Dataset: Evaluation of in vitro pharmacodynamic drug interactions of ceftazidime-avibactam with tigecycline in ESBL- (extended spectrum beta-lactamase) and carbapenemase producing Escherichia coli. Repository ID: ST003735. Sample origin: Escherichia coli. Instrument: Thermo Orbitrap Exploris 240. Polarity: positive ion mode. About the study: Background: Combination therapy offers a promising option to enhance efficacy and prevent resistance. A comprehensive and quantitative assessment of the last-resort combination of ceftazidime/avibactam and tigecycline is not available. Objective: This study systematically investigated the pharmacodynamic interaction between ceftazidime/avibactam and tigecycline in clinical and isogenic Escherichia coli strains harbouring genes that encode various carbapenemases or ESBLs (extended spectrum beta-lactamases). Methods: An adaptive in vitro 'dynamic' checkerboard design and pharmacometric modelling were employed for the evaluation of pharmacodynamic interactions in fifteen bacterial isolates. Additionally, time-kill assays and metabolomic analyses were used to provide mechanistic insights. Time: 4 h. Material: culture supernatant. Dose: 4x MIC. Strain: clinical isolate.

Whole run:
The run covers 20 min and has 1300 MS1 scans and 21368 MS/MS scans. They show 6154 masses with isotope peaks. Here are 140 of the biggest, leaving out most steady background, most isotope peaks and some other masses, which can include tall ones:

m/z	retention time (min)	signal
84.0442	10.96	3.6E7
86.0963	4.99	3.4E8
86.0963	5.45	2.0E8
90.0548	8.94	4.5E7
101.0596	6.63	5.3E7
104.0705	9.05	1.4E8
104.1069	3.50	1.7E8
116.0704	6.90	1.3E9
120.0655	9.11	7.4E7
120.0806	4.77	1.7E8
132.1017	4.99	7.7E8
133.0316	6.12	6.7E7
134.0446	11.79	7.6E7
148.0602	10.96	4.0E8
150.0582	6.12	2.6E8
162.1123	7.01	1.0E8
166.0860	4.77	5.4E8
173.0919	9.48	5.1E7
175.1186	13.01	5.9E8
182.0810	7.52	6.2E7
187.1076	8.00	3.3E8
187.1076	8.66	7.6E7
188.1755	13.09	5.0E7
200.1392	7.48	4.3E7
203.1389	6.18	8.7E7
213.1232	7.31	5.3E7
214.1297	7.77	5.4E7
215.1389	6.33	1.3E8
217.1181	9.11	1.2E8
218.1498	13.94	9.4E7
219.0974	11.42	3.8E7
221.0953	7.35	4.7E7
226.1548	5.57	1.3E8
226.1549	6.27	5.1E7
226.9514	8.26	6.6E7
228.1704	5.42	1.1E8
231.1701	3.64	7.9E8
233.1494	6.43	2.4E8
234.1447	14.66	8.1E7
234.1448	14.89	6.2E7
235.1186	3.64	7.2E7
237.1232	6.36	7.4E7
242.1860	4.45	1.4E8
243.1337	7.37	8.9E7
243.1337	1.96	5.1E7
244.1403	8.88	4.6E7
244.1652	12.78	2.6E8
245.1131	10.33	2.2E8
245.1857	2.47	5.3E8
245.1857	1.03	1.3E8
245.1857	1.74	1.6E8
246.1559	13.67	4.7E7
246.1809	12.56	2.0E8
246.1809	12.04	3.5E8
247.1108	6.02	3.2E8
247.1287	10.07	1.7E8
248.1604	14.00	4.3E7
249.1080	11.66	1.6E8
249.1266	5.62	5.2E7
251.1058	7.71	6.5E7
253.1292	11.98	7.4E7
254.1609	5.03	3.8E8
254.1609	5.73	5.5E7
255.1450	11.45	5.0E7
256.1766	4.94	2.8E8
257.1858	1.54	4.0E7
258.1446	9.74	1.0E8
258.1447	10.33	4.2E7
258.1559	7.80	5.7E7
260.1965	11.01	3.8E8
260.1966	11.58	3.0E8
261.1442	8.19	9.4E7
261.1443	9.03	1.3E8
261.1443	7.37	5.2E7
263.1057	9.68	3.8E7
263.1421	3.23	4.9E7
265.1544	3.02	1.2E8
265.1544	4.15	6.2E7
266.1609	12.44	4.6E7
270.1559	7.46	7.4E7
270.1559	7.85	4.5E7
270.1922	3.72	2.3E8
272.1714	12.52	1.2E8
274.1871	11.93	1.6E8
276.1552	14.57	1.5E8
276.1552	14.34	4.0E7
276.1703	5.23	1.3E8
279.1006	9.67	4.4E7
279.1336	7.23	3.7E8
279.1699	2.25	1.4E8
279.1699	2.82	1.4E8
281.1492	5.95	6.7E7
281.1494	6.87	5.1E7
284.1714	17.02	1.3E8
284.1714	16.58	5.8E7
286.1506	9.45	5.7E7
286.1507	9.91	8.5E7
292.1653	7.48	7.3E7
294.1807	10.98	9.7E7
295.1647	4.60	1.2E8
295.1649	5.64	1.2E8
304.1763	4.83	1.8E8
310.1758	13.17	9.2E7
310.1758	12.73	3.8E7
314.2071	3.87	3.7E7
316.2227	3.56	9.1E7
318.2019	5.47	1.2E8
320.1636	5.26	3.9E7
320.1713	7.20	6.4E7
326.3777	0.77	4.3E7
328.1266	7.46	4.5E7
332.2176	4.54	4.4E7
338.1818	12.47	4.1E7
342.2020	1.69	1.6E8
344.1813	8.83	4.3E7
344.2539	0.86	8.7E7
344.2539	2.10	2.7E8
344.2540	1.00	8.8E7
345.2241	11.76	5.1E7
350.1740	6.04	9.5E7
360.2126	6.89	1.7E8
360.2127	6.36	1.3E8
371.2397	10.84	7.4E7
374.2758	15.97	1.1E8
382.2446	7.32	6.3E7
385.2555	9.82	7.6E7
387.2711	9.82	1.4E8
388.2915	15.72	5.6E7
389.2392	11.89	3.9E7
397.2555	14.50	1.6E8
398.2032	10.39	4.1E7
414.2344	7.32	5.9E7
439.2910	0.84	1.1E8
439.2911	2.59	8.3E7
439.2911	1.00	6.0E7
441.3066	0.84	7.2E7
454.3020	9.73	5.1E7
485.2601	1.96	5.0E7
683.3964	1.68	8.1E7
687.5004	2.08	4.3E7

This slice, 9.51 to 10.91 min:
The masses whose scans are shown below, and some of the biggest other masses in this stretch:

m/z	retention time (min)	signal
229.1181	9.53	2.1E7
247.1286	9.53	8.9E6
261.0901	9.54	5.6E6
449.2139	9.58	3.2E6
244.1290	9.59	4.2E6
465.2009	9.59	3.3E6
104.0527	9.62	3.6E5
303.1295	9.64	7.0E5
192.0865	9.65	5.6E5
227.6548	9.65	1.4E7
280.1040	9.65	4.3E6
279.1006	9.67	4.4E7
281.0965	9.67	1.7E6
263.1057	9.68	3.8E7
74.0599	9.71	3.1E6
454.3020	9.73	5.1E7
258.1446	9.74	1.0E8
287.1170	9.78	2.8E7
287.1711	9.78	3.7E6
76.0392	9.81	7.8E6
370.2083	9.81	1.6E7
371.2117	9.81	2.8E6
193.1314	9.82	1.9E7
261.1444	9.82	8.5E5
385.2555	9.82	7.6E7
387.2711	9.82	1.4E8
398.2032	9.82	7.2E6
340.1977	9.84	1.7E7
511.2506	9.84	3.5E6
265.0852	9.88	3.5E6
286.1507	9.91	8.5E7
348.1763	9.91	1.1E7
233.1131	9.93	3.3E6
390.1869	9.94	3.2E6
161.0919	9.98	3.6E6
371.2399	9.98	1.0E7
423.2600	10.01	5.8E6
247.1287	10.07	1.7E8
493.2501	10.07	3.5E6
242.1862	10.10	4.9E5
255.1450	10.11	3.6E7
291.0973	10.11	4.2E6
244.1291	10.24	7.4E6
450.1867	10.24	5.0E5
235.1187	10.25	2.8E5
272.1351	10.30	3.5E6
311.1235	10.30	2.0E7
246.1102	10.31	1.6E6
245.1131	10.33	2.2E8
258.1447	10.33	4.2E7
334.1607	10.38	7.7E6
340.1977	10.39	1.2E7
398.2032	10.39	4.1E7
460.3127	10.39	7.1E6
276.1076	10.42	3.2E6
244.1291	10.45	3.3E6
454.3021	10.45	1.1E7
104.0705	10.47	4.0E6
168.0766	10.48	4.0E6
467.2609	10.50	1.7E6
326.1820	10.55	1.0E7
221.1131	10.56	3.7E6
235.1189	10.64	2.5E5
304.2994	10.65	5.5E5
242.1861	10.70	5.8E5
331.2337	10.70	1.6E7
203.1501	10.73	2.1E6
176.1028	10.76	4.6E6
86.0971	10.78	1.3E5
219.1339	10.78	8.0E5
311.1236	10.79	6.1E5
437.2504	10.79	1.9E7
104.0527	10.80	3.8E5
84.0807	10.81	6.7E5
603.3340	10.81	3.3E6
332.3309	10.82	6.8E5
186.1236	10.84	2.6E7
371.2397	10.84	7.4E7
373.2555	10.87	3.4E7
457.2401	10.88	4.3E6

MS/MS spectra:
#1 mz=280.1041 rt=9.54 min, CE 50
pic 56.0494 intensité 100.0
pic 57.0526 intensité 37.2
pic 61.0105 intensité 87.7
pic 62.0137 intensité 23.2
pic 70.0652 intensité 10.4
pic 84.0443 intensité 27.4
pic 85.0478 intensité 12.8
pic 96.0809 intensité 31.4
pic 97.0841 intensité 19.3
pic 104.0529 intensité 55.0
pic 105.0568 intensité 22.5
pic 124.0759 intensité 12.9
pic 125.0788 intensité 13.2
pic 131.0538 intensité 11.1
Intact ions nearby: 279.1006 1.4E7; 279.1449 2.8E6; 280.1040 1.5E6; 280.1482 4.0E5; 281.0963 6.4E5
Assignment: C10H19N2O5S+; most likely C10H18N2O5S as [M+H]+. No structure assigned. Confidence 0.91. Likely class: Carboxylic acids and derivatives. What was isolated is the M+1 isotope of that ion.

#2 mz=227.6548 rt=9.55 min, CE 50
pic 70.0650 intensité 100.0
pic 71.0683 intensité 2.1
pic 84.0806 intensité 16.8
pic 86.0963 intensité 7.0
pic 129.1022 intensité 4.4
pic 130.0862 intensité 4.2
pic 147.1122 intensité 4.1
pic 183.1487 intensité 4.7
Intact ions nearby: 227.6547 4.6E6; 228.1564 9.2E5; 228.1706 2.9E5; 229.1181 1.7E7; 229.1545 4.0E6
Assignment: No confident formula. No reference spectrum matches.

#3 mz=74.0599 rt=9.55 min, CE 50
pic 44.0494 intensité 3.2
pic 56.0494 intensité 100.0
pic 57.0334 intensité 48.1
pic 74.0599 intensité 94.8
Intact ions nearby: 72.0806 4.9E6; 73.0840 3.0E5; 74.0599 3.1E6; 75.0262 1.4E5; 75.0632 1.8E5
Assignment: C3H8NO+; most likely C3H7NO as [M+H]+. No structure assigned. Confidence 0.91.
Peak formulas, by exact mass: m/z 56.0494 C3H6N+ loss of H2O; m/z 57.0334 C3H5O+ loss of NH3; m/z 74.0599 C3H8NO+ (precursor)
Candidates for C3H7NO [M+H]+, with the chance of each: Aminoacetone, CC(=O)CN: 33%; Propanamide, CCC(N)=O: 4%; not listed: 63%

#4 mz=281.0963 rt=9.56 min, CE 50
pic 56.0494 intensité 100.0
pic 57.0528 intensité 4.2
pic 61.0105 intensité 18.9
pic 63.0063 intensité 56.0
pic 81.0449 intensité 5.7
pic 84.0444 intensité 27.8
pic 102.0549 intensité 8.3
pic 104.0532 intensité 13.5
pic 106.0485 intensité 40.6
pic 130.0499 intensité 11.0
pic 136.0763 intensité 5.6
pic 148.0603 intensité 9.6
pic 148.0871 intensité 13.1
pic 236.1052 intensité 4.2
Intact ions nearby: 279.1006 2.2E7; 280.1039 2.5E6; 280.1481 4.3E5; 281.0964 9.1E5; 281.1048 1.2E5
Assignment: Small ions: 148.0603 C5H10NO4+, 130.0499 C5H8NO3+, 102.0549 C4H8NO2+, 84.0444 C4H6NO+, 81.0449 C4H5N2+, 56.0494 C3H6N+. No confident formula. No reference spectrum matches.

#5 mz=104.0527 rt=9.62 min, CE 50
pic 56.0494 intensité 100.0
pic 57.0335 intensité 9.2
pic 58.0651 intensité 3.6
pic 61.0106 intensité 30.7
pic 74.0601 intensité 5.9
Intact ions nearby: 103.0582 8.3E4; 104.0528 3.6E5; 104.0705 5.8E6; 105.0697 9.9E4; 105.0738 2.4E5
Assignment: Neutral losses: CH4S to 56.0494. Small ions: 56.0494 C3H6N+. No confident formula. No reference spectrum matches. The spectrum may be mixed.

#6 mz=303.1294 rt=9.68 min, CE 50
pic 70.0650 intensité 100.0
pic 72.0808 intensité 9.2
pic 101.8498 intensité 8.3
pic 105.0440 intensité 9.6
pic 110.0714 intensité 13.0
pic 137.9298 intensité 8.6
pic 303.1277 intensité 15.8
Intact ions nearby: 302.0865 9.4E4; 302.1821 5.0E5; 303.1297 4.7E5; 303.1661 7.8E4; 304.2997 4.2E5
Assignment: C11H19N4O6+; most likely C11H18N4O6 as [M+H]+. No structure assigned. Confidence 0.92. Likely class: Carboxylic acids and derivatives. This scan alone may not settle the call.
Peak formulas, by exact mass: m/z 70.0650 C4H8N+; m/z 72.0808 C4H10N+; m/z 105.0440 C6H5N2+ loss of C5H14N2O6; m/z 110.0714 C5H8N3+ loss of C6H11NO6; m/z 303.1277 C11H19N4O6+ (precursor)
Candidates for C11H18N4O6 [M+H]+, with the chance of each: N=C(N)NCCCC(NC(=O)C(=O)CCC(=O)O)C(=O)O (in silico): 7%; N=C(N)NCCCC(NC(=O)CCC(=O)C(=O)O)C(=O)O (in silico): 7%; NC(N)=NCCCC(N)C(=O)OC(=O)CCC(=O)C(=O)O: 3%; not listed: 83%

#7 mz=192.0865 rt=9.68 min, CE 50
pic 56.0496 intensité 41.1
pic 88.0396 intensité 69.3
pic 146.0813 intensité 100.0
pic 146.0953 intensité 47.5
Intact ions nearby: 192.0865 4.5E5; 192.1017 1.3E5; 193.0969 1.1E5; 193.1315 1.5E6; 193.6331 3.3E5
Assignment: C7H14NO5+; most likely C7H13NO5 as [M+H]+. No structure assigned. Confidence 0.96. Likely class: Carboxylic acids and derivatives.
Peak formulas, by exact mass: m/z 56.0496 C3H6N+ loss of C4H8O5; m/z 88.0396 C3H6NO2+ loss of C4H8O3; m/z 146.0813 C6H12NO3+ loss of CH2O2
Candidates for C7H13NO5 [M+H]+, with the chance of each: CC(CO)NC(CC(=O)O)C(=O)O: 11%; CCC(NC(CO)C(=O)O)C(=O)O: 11%; CC(NC(C(=O)O)C(C)O)C(=O)O: 11%; not listed: 67%

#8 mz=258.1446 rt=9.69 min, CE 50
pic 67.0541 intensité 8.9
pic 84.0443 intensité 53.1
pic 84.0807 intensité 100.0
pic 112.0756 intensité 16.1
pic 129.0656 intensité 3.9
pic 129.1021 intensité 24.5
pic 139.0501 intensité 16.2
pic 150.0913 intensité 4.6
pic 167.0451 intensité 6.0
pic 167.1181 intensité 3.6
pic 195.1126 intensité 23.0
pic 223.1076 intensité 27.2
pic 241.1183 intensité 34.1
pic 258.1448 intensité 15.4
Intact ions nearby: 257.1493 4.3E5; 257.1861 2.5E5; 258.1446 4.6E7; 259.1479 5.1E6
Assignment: The ion is C11H20N3O4+. Possibly formed in the source. Confidence 0.99.
Peak formulas, by exact mass: m/z 67.0541 C5H7+ loss of C6H13N3O4; m/z 84.0443 C4H6NO+ loss of C7H14N2O3; m/z 84.0807 C5H10N+ loss of C6H10N2O4; m/z 112.0756 C6H10NO+ loss of C5H10N2O3; m/z 129.1021 C6H13N2O+ loss of C5H7NO3; m/z 139.0501 C6H7N2O2+ loss of C5H13NO2; m/z 150.0913 C9H12NO+ loss of C2H8N2O3; m/z 195.1126 C10H15N2O2+ loss of CH5NO2; m/z 223.1076 C11H15N2O3+ loss of H2O + NH3; m/z 241.1183 C11H17N2O4+ loss of NH3; m/z 258.1448 C11H20N3O4+ (precursor)

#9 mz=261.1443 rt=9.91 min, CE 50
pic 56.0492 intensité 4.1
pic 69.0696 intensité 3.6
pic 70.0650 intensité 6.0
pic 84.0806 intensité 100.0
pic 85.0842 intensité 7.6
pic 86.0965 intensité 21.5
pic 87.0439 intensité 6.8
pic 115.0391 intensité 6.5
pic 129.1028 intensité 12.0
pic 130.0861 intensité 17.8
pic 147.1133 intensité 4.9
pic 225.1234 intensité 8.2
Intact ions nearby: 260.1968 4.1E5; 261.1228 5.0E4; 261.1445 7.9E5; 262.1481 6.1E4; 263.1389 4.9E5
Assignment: [M+H]+ of C11H20N2O5; best candidate, uncertain: 6-amino-2-(4-carboxybutanoylamino)hexanoic acid, NCCCCC(NC(=O)CCCC(=O)O)C(=O)O. Confidence 0.53. Likely class: Carboxylic acids and derivatives.
Peak formulas, by exact mass: m/z 56.0492 C3H6N+; m/z 70.0650 C4H8N+ loss of C7H13NO5; m/z 84.0806 C5H10N+ loss of C6H11NO5; m/z 86.0965 C5H12N+ loss of C6H9NO5; m/z 87.0439 C4H7O2+ loss of C7H14N2O3; m/z 115.0391 C5H7O3+ loss of C6H14N2O2; m/z 129.1028 C6H13N2O+ loss of C5H8O4; m/z 130.0861 C6H12NO2+ loss of C5H9NO3; m/z 147.1133 C6H15N2O2+ loss of C5H6O3; m/z 225.1234 C11H17N2O3+ loss of 2 H2O
Candidates for C11H20N2O5 [M+H]+, with the chance of each: 6-amino-2-(4-carboxybutanoylamino)hexanoic acid, NCCCCC(NC(=O)CCCC(=O)O)C(=O)O: 53%; 2-amino-6-(4-carboxybutanoylamino)hexanoic acid, NC(CCCCNC(=O)CCCC(=O)O)C(=O)O: 4%; not listed: 43%

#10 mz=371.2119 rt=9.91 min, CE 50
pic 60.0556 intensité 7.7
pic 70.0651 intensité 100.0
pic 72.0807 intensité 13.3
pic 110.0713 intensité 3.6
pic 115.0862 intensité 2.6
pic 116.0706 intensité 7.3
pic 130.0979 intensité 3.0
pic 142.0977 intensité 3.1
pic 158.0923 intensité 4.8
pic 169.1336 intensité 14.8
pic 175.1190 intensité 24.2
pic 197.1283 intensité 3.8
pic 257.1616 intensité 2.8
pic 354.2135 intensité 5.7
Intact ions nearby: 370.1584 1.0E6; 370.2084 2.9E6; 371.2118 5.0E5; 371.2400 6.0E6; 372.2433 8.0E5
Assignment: [M+H]+ of C16H27N5O5; a weak lead is CCC(C)C(NC(=O)C(Cc1cnc[nH]1)NC(=O)C(N)C(C)O)C(=O)O or something close to it. Confidence 0.50. Likely class: Polypeptides. What was isolated is the M+1 isotope of that ion. The spectrum may be mixed.

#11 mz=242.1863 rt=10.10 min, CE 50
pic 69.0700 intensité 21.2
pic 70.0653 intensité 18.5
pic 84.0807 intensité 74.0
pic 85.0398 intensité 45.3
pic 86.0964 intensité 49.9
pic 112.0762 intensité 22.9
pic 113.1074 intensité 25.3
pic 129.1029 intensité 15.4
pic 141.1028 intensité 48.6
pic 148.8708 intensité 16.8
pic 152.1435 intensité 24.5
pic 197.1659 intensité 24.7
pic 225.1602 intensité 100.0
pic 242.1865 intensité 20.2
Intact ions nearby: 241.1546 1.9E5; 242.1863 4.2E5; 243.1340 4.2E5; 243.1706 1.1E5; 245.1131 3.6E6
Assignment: C12H24N3O2+; most likely C12H23N3O2 as [M+H]+. No structure assigned. Confidence 0.73.
Peak formulas, by exact mass: m/z 69.0700 C5H9+ loss of C7H15N3O2; m/z 70.0653 C4H8N+ loss of C8H16N2O2; m/z 84.0807 C5H10N+ loss of C7H14N2O2; m/z 85.0398 C3H5N2O+ loss of C9H19NO; m/z 86.0964 C5H12N+ loss of C7H12N2O2; m/z 112.0762 C6H10NO+ loss of C6H14N2O; m/z 113.1074 C6H13N2+ loss of C6H11NO2; m/z 129.1029 C6H13N2O+ loss of C6H11NO; m/z 141.1028 C7H13N2O+ loss of C5H11NO; m/z 152.1435 C10H18N+ loss of C2H6N2O2; m/z 225.1602 C12H21N2O2+ loss of NH3; m/z 242.1865 C12H24N3O2+ (precursor)
Candidates for C12H23N3O2 [M+H]+, with the chance of each: 3-(4-aminobutyl)-6-(2-methylpropyl)piperazine-2,5-dione, CC(C)CC1NC(=O)C(CCCCN)NC1=O: 34%; 3-(4-aminobutyl)-6-[(2S)-butan-2-yl]piperazine-2,5-dione, CCC(C)C1NC(=O)C(CCCCN)NC1=O (in silico): 12%; not listed: 54%

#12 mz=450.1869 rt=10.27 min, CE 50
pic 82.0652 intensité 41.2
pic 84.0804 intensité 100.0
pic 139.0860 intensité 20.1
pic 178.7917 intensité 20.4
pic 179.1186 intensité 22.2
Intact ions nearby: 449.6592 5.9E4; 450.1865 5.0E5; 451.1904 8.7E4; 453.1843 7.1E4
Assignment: Small ions: 84.0804 C5H10N+, 82.0652 C5H8N+. No confident formula. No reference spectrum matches.

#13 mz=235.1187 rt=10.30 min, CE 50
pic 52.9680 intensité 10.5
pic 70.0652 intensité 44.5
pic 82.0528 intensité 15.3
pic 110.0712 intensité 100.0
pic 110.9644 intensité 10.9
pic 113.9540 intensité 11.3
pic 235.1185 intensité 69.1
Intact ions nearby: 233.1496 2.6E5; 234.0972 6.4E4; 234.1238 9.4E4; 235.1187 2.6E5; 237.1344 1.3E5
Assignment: Likely Cyclo(his-pro), O=C1C(Cc2cnc[nH]2)N=C(O)C2CCCN12 (C11H14N4O2, [M+H]+). Confidence 0.83. Likely class: Carboxylic acids and derivatives.
Peak formulas, by exact mass: m/z 70.0652 C4H8N+ pyrrolinium (proline/pyrrolidine immonium); m/z 110.0712 C5H8N3+ histidine immonium; m/z 235.1185 C11H15N4O2+ (precursor)
Candidates for C11H14N4O2 [M+H]+, with the chance of each: Cyclo(his-pro), O=C1C(Cc2cnc[nH]2)N=C(O)C2CCCN12: 83%; not listed: 17%

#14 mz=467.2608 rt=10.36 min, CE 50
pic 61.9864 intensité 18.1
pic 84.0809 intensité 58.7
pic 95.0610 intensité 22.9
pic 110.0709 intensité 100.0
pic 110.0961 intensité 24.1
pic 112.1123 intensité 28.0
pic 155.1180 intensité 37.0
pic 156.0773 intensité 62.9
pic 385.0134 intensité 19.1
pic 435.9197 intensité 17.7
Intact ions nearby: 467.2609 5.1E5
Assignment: Small ions: 155.1180 C8H15N2O+, 112.1123 C7H14N+, 110.0961 C7H12N+, 110.0709 C5H8N3+, 84.0809 C5H10N+. No confident formula. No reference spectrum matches.

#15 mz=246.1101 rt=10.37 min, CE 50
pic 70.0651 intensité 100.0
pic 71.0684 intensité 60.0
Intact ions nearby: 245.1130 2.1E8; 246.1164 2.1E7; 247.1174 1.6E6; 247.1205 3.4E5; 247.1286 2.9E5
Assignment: Tentative composition C12H17NNaO3+. Another ion of the same compound would help confirm this. Confidence 0.89. The spectrum may be mixed.
Peak formulas, by exact mass: m/z 70.0651 C4H8N+ loss of C8H9NaO3

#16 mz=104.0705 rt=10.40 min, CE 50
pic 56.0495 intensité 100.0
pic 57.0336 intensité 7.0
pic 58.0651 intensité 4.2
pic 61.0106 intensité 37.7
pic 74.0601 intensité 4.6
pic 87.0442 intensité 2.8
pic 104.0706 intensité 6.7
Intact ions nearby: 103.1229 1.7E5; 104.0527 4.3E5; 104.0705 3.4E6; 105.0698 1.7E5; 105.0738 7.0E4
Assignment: C4H10NO2+; most likely C4H9NO2 as [M+H]+. No structure assigned. Confidence 0.86.
Peak formulas, by exact mass: m/z 56.0495 C3H6N+ loss of CH4O2; m/z 57.0336 C3H5O+ loss of CH5NO; m/z 58.0651 C3H8N+ loss of CH2O2; m/z 74.0601 C3H8NO+ loss of CH2O; m/z 104.0706 C4H10NO2+ (precursor)
Candidates for C4H9NO2 [M+H]+, with the chance of each: (3-aminooxetan-3-yl)methanol, NC1(CO)COC1: 11%; not listed: 89%

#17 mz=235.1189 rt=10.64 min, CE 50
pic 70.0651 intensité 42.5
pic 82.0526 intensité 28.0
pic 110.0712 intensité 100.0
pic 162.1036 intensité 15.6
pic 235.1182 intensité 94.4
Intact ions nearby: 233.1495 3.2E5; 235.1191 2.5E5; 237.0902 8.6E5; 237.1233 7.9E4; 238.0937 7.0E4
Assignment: Likely Cyclo(his-pro), O=C1C(Cc2cnc[nH]2)N=C(O)C2CCCN12 (C11H14N4O2, [M+H]+). Confidence 0.86. Likely class: Carboxylic acids and derivatives.
Peak formulas, by exact mass: m/z 70.0651 C4H8N+ pyrrolinium (proline/pyrrolidine immonium); m/z 110.0712 C5H8N3+ histidine immonium; m/z 235.1182 C11H15N4O2+ (precursor)
Candidates for C11H14N4O2 [M+H]+, with the chance of each: Cyclo(his-pro), O=C1C(Cc2cnc[nH]2)N=C(O)C2CCCN12: 86%; not listed: 14%

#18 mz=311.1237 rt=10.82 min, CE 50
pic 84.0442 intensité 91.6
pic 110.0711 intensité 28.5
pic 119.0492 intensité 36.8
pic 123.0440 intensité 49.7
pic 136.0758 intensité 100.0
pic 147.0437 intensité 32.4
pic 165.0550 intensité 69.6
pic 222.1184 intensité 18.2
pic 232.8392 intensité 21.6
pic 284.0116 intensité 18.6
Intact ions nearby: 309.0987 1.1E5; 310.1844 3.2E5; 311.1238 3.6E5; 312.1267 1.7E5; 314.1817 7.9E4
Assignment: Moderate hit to alpha-Glutamyl-Tyrosine, NC(CCC(=O)O)C(O)=NC(Cc1ccc(O)cc1)C(=O)O; C14H18N2O6 as [M+H]+. The formula is firmer than the structure.
Peak formulas, by exact mass: m/z 84.0442 C4H6NO+; m/z 119.0492 C8H7O+ loss of C6H12N2O5; m/z 123.0440 C7H7O2+ loss of C7H12N2O4; m/z 136.0758 C8H10NO+ loss of C6H9NO5; m/z 147.0437 C9H7O2+ loss of C5H12N2O4; m/z 165.0550 C9H9O3+ loss of C5H10N2O3

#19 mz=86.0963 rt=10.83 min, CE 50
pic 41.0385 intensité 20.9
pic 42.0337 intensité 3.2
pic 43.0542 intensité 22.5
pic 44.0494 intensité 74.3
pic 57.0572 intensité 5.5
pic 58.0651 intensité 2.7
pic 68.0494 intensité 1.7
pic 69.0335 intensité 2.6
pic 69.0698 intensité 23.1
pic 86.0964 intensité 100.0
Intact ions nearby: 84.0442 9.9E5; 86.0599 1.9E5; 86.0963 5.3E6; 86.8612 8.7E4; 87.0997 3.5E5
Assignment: The ion is C5H12N+. Confidence 1.00.
Peak formulas, by exact mass: m/z 41.0385 C3H5+ loss of C2H7N; m/z 42.0337 C2H4N+ loss of C3H8; m/z 43.0542 C3H7+ loss of C2H5N; m/z 44.0494 C2H6N+ loss of C3H6; m/z 69.0698 C5H9+ loss of NH3; m/z 86.0964 C5H12N+ (precursor)

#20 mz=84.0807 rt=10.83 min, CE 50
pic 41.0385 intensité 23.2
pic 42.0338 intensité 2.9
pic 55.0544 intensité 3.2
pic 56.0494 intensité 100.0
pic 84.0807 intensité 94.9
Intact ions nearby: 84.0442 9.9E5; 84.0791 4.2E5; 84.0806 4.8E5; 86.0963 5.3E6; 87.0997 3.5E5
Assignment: The ion is C5H10N+. Confidence 1.00.
Peak formulas, by exact mass: m/z 41.0385 C3H5+ loss of C2H5N; m/z 56.0494 C3H6N+ loss of C2H4; m/z 84.0807 C5H10N+ (precursor)
Candidates, with the chance of each: Prolinol, OCC1CCCN1 as [M+H-H2O]+: 13%; piperidin-3-ol, OC1CCCNC1 as [M+H-H2O]+: 10%; Tetrahydropyridine, C1=CNCCC1 as [M+H]+: 5%; not listed: 72%

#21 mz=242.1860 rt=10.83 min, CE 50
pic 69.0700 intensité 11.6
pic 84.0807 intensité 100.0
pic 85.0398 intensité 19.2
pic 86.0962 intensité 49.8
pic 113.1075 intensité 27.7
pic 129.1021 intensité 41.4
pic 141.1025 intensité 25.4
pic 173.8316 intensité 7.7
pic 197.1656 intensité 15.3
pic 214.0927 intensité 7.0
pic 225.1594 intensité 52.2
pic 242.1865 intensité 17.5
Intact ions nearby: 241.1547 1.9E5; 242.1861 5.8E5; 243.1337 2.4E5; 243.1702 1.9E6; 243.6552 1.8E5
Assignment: C12H24N3O2+; most likely C12H23N3O2 as [M+H]+. No structure assigned. Confidence 0.76.
Peak formulas, by exact mass: m/z 69.0700 C5H9+ loss of C7H15N3O2; m/z 84.0807 C5H10N+ loss of C7H14N2O2; m/z 85.0398 C3H5N2O+ loss of C9H19NO; m/z 86.0962 C5H12N+ loss of C7H12N2O2; m/z 113.1075 C6H13N2+ loss of C6H11NO2; m/z 129.1021 C6H13N2O+ loss of C6H11NO; m/z 141.1025 C7H13N2O+ loss of C5H11NO; m/z 197.1656 C11H21N2O+ loss of CH3NO; m/z 225.1594 C12H21N2O2+ loss of NH3; m/z 242.1865 C12H24N3O2+ (precursor)
Candidates for C12H23N3O2 [M+H]+, with the chance of each: 3-(4-aminobutyl)-6-(2-methylpropyl)piperazine-2,5-dione, CC(C)CC1NC(=O)C(CCCCN)NC1=O: 24%; 3-(4-aminobutyl)-6-[(2S)-butan-2-yl]piperazine-2,5-dione, CCC(C)C1NC(=O)C(CCCCN)NC1=O (in silico): 4%; not listed: 72%

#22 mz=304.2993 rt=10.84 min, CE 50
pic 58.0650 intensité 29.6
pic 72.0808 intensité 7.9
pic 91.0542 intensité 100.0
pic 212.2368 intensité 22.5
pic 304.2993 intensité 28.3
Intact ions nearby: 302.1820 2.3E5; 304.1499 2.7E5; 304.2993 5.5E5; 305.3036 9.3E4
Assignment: [M]+ of C21H38N: Benzododecinium, CCCCCCCCCCCC[N+](C)(C)Cc1ccccc1, or an isomer much like it. Confidence 0.97. Likely class: Benzene and substituted derivatives.
Peak formulas, by exact mass: m/z 58.0650 C3H8N+; m/z 72.0808 C4H10N+; m/z 91.0542 C7H7+; m/z 212.2368 C14H30N+ loss of C7H8; m/z 304.2993 C21H38N+ (precursor)

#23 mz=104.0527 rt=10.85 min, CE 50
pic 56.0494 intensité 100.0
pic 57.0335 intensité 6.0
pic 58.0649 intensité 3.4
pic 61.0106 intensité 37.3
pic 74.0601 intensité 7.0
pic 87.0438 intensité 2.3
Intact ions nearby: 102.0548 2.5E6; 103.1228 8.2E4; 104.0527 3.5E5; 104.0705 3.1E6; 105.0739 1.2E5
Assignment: The ion is C4H10NS+. Possibly formed in the source. Confidence 1.00.
Peak formulas, by exact mass: m/z 56.0494 C3H6N+ loss of CH4S; m/z 61.0106 C2H5S+ loss of C2H5N

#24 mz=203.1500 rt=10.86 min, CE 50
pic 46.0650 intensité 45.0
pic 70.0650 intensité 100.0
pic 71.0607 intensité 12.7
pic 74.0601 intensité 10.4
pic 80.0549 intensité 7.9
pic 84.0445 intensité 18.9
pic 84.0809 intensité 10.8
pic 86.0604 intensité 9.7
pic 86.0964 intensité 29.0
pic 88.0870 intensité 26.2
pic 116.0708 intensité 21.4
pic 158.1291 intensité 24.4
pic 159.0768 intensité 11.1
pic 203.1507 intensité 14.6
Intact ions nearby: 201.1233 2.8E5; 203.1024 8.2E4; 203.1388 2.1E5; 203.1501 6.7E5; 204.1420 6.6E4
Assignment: C8H19N4O2+; most likely C8H18N4O2 as [M+H]+. No structure assigned. Confidence 0.96.
Peak formulas, by exact mass: m/z 46.0650 C2H8N+ loss of C6H11N3O2; m/z 70.0650 C4H8N+ loss of C4H11N3O2; m/z 71.0607 C3H7N2+ loss of C5H12N2O2; m/z 74.0601 C3H8NO+ loss of C5H11N3O; m/z 84.0445 C4H6NO+ loss of C4H13N3O; m/z 84.0809 C5H10N+ loss of C3H9N3O2; m/z 86.0604 C4H8NO+ loss of C4H11N3O; m/z 86.0964 C5H12N+ loss of C3H7N3O2; m/z 88.0870 C3H10N3+ loss of C5H9NO2; m/z 116.0708 C5H10NO2+ loss of C3H9N3; m/z 158.1291 C7H16N3O+ loss of CH3NO; m/z 203.1507 C8H19N4O2+ (precursor)

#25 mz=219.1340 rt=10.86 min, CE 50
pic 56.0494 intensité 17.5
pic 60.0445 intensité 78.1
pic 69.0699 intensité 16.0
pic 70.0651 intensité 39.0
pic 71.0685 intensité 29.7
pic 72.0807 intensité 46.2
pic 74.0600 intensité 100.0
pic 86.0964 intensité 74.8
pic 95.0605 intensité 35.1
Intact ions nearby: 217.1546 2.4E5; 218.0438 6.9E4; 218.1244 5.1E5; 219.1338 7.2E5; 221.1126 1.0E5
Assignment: C9H19N2O4+; most likely C9H18N2O4 as [M+H]+. No structure assigned. Confidence 0.99.
Peak formulas, by exact mass: m/z 56.0494 C3H6N+ loss of C6H13NO4; m/z 60.0445 C2H6NO+ loss of C7H13NO3; m/z 69.0699 C5H9+ loss of C4H10N2O4; m/z 70.0651 C4H8N+ loss of C5H11NO4; m/z 72.0807 C4H10N+ loss of C5H9NO4; m/z 74.0600 C3H8NO+ loss of C6H11NO3; m/z 86.0964 C5H12N+ loss of C4H7NO4; m/z 95.0605 C5H7N2+

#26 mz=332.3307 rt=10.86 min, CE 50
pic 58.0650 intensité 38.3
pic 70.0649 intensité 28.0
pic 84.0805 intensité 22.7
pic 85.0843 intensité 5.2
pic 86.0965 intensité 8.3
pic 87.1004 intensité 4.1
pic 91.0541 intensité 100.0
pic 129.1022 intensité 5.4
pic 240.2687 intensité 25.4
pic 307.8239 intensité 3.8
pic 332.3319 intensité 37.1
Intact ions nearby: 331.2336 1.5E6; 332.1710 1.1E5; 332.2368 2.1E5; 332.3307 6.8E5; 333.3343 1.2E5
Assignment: The ion is C23H42N+. Confidence 1.00. Likely class: Benzene and substituted derivatives.
Peak formulas, by exact mass: m/z 58.0650 C3H8N+; m/z 70.0649 C4H8N+; m/z 84.0805 C5H10N+; m/z 86.0965 C5H12N+; m/z 91.0541 C7H7+; m/z 240.2687 C16H34N+ loss of C7H8; m/z 332.3319 C23H42N+ (precursor)

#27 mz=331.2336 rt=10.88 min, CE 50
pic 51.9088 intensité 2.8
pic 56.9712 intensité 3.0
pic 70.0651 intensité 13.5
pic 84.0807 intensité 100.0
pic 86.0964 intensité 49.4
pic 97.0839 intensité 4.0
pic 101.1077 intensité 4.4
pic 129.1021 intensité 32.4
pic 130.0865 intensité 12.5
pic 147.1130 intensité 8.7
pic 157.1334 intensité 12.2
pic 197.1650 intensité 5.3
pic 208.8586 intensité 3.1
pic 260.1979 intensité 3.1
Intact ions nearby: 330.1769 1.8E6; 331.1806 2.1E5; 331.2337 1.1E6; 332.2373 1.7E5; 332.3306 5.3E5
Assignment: C15H31N4O4+; most likely C15H30N4O4 as [M+H]+. No structure assigned. Confidence 0.99. Likely class: Polypeptides.
Peak formulas, by exact mass: m/z 70.0651 C4H8N+; m/z 84.0807 C5H10N+; m/z 86.0964 C5H12N+; m/z 101.1077 C5H13N2+; m/z 129.1021 C6H13N2O+; m/z 130.0865 C6H12NO2+; m/z 147.1130 C6H15N2O2+ loss of C9H16N2O2; m/z 157.1334 C8H17N2O+ loss of C7H14N2O3; m/z 197.1650 C11H21N2O+ loss of C4H10N2O3

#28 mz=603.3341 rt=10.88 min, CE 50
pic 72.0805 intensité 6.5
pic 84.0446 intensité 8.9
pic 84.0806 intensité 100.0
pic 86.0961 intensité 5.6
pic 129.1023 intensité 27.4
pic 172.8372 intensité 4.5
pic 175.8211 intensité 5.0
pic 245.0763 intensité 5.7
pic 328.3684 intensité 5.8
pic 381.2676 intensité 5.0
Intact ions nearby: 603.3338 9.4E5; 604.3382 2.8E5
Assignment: C26H47N6O10+; most likely C26H46N6O10 as [M+H]+. No structure assigned. Confidence 0.96.
Peak formulas, by exact mass: m/z 72.0805 C4H10N+; m/z 84.0446 C4H6NO+; m/z 84.0806 C5H10N+; m/z 86.0961 C5H12N+; m/z 129.1023 C6H13N2O+; m/z 245.0763 C9H13N2O6+

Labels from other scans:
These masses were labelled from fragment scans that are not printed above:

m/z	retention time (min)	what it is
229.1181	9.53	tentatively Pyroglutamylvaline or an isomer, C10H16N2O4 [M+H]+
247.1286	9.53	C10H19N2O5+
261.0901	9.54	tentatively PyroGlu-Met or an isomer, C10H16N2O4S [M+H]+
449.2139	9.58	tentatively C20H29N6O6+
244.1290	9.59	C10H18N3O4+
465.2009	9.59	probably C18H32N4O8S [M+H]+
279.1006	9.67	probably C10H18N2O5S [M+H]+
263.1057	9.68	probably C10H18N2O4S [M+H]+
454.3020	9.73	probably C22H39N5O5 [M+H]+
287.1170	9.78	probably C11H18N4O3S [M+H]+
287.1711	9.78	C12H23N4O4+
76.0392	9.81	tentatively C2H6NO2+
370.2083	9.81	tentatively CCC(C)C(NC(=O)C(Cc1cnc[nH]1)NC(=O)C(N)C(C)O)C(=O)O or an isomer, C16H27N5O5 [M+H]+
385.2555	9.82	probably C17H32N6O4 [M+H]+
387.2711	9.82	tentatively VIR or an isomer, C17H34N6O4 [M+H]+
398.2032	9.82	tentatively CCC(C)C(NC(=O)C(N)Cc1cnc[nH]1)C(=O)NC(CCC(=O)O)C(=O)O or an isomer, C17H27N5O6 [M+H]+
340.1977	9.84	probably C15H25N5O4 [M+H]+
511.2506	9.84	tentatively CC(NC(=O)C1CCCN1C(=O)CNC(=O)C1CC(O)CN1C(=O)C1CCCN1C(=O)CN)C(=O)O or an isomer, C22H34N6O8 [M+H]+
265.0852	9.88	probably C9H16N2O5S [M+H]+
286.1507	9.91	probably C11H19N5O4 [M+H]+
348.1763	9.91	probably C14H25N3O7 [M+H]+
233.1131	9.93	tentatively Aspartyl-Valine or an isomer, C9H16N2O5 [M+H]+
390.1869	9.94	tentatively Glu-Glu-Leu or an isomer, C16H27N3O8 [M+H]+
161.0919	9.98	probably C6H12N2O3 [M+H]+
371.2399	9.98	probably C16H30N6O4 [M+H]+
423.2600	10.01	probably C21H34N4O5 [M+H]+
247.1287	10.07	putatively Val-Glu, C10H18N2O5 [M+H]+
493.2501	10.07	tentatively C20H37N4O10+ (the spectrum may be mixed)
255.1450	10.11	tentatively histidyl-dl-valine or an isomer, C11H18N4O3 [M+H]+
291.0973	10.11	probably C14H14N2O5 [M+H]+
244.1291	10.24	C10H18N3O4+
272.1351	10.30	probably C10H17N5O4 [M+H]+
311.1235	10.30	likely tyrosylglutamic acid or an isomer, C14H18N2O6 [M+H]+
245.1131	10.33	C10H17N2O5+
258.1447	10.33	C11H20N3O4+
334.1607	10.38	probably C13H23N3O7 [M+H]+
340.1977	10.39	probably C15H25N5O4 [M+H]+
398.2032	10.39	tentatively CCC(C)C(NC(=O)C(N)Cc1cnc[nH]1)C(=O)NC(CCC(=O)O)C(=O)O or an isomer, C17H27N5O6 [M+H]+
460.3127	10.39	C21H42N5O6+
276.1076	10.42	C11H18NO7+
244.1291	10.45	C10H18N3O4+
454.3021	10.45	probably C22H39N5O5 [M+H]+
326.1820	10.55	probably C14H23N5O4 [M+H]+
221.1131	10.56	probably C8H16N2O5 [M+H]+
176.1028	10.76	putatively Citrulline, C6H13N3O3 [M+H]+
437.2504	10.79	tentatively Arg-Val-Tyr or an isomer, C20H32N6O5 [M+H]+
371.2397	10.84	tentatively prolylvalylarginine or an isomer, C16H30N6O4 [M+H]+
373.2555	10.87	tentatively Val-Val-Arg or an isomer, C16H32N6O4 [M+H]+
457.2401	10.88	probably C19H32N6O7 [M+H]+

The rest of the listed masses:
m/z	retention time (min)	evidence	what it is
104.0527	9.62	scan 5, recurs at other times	unassigned (perhaps background, or a peak's tail)
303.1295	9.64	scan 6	probably C11H18N4O6 [M+H]+
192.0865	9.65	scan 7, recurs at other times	probably C7H13NO5 [M+H]+ (perhaps background, or a peak's tail)
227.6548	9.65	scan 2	unassigned
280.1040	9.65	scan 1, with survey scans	probably an isotope peak of 279.1006
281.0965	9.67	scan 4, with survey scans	probably an isotope peak of 279.1006
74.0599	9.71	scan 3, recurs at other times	probably C3H7NO [M+H]+ (perhaps background, or a peak's tail)
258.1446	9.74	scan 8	C11H20N3O4+
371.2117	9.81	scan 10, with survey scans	probably an isotope peak of 370.2083
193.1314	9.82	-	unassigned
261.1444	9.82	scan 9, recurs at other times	tentatively 6-amino-2-(4-carboxybutanoylamino)hexanoic acid, C11H20N2O5 [M+H]+ (perhaps background, or a peak's tail)
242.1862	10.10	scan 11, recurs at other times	probably C12H23N3O2 [M+H]+ (perhaps background, or a peak's tail)
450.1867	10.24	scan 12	unassigned
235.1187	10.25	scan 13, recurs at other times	likely Cyclo(his-pro), C11H14N4O2 [M+H]+ (perhaps background, or a peak's tail)
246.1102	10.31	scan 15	tentatively C12H17NNaO3+ (the spectrum may be mixed)
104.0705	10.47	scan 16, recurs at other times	probably C4H9NO2 [M+H]+ (perhaps background, or a peak's tail)
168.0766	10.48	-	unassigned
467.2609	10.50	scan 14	unassigned
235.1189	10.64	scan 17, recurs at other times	likely Cyclo(his-pro), C11H14N4O2 [M+H]+ (perhaps background, or a peak's tail)
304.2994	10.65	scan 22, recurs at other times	Benzododecinium or an isomer, C21H38N [M]+, usually a lab contaminant (perhaps background, or a peak's tail)
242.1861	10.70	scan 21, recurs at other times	probably C12H23N3O2 [M+H]+ (perhaps background, or a peak's tail)
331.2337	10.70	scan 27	probably C15H30N4O4 [M+H]+
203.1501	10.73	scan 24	probably C8H18N4O2 [M+H]+
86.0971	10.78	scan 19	C5H12N+
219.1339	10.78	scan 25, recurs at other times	probably C9H18N2O4 [M+H]+ (perhaps background, or a peak's tail)
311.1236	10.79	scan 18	tentatively alpha-Glutamyl-Tyrosine or an isomer, C14H18N2O6 [M+H]+
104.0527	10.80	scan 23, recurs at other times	C4H10NS+ (perhaps background, or a peak's tail)
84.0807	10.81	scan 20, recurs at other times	C5H10N+ (perhaps background, or a peak's tail)
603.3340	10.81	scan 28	probably C26H46N6O10 [M+H]+
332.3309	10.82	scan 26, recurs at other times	C23H42N+ (perhaps background, or a peak's tail)
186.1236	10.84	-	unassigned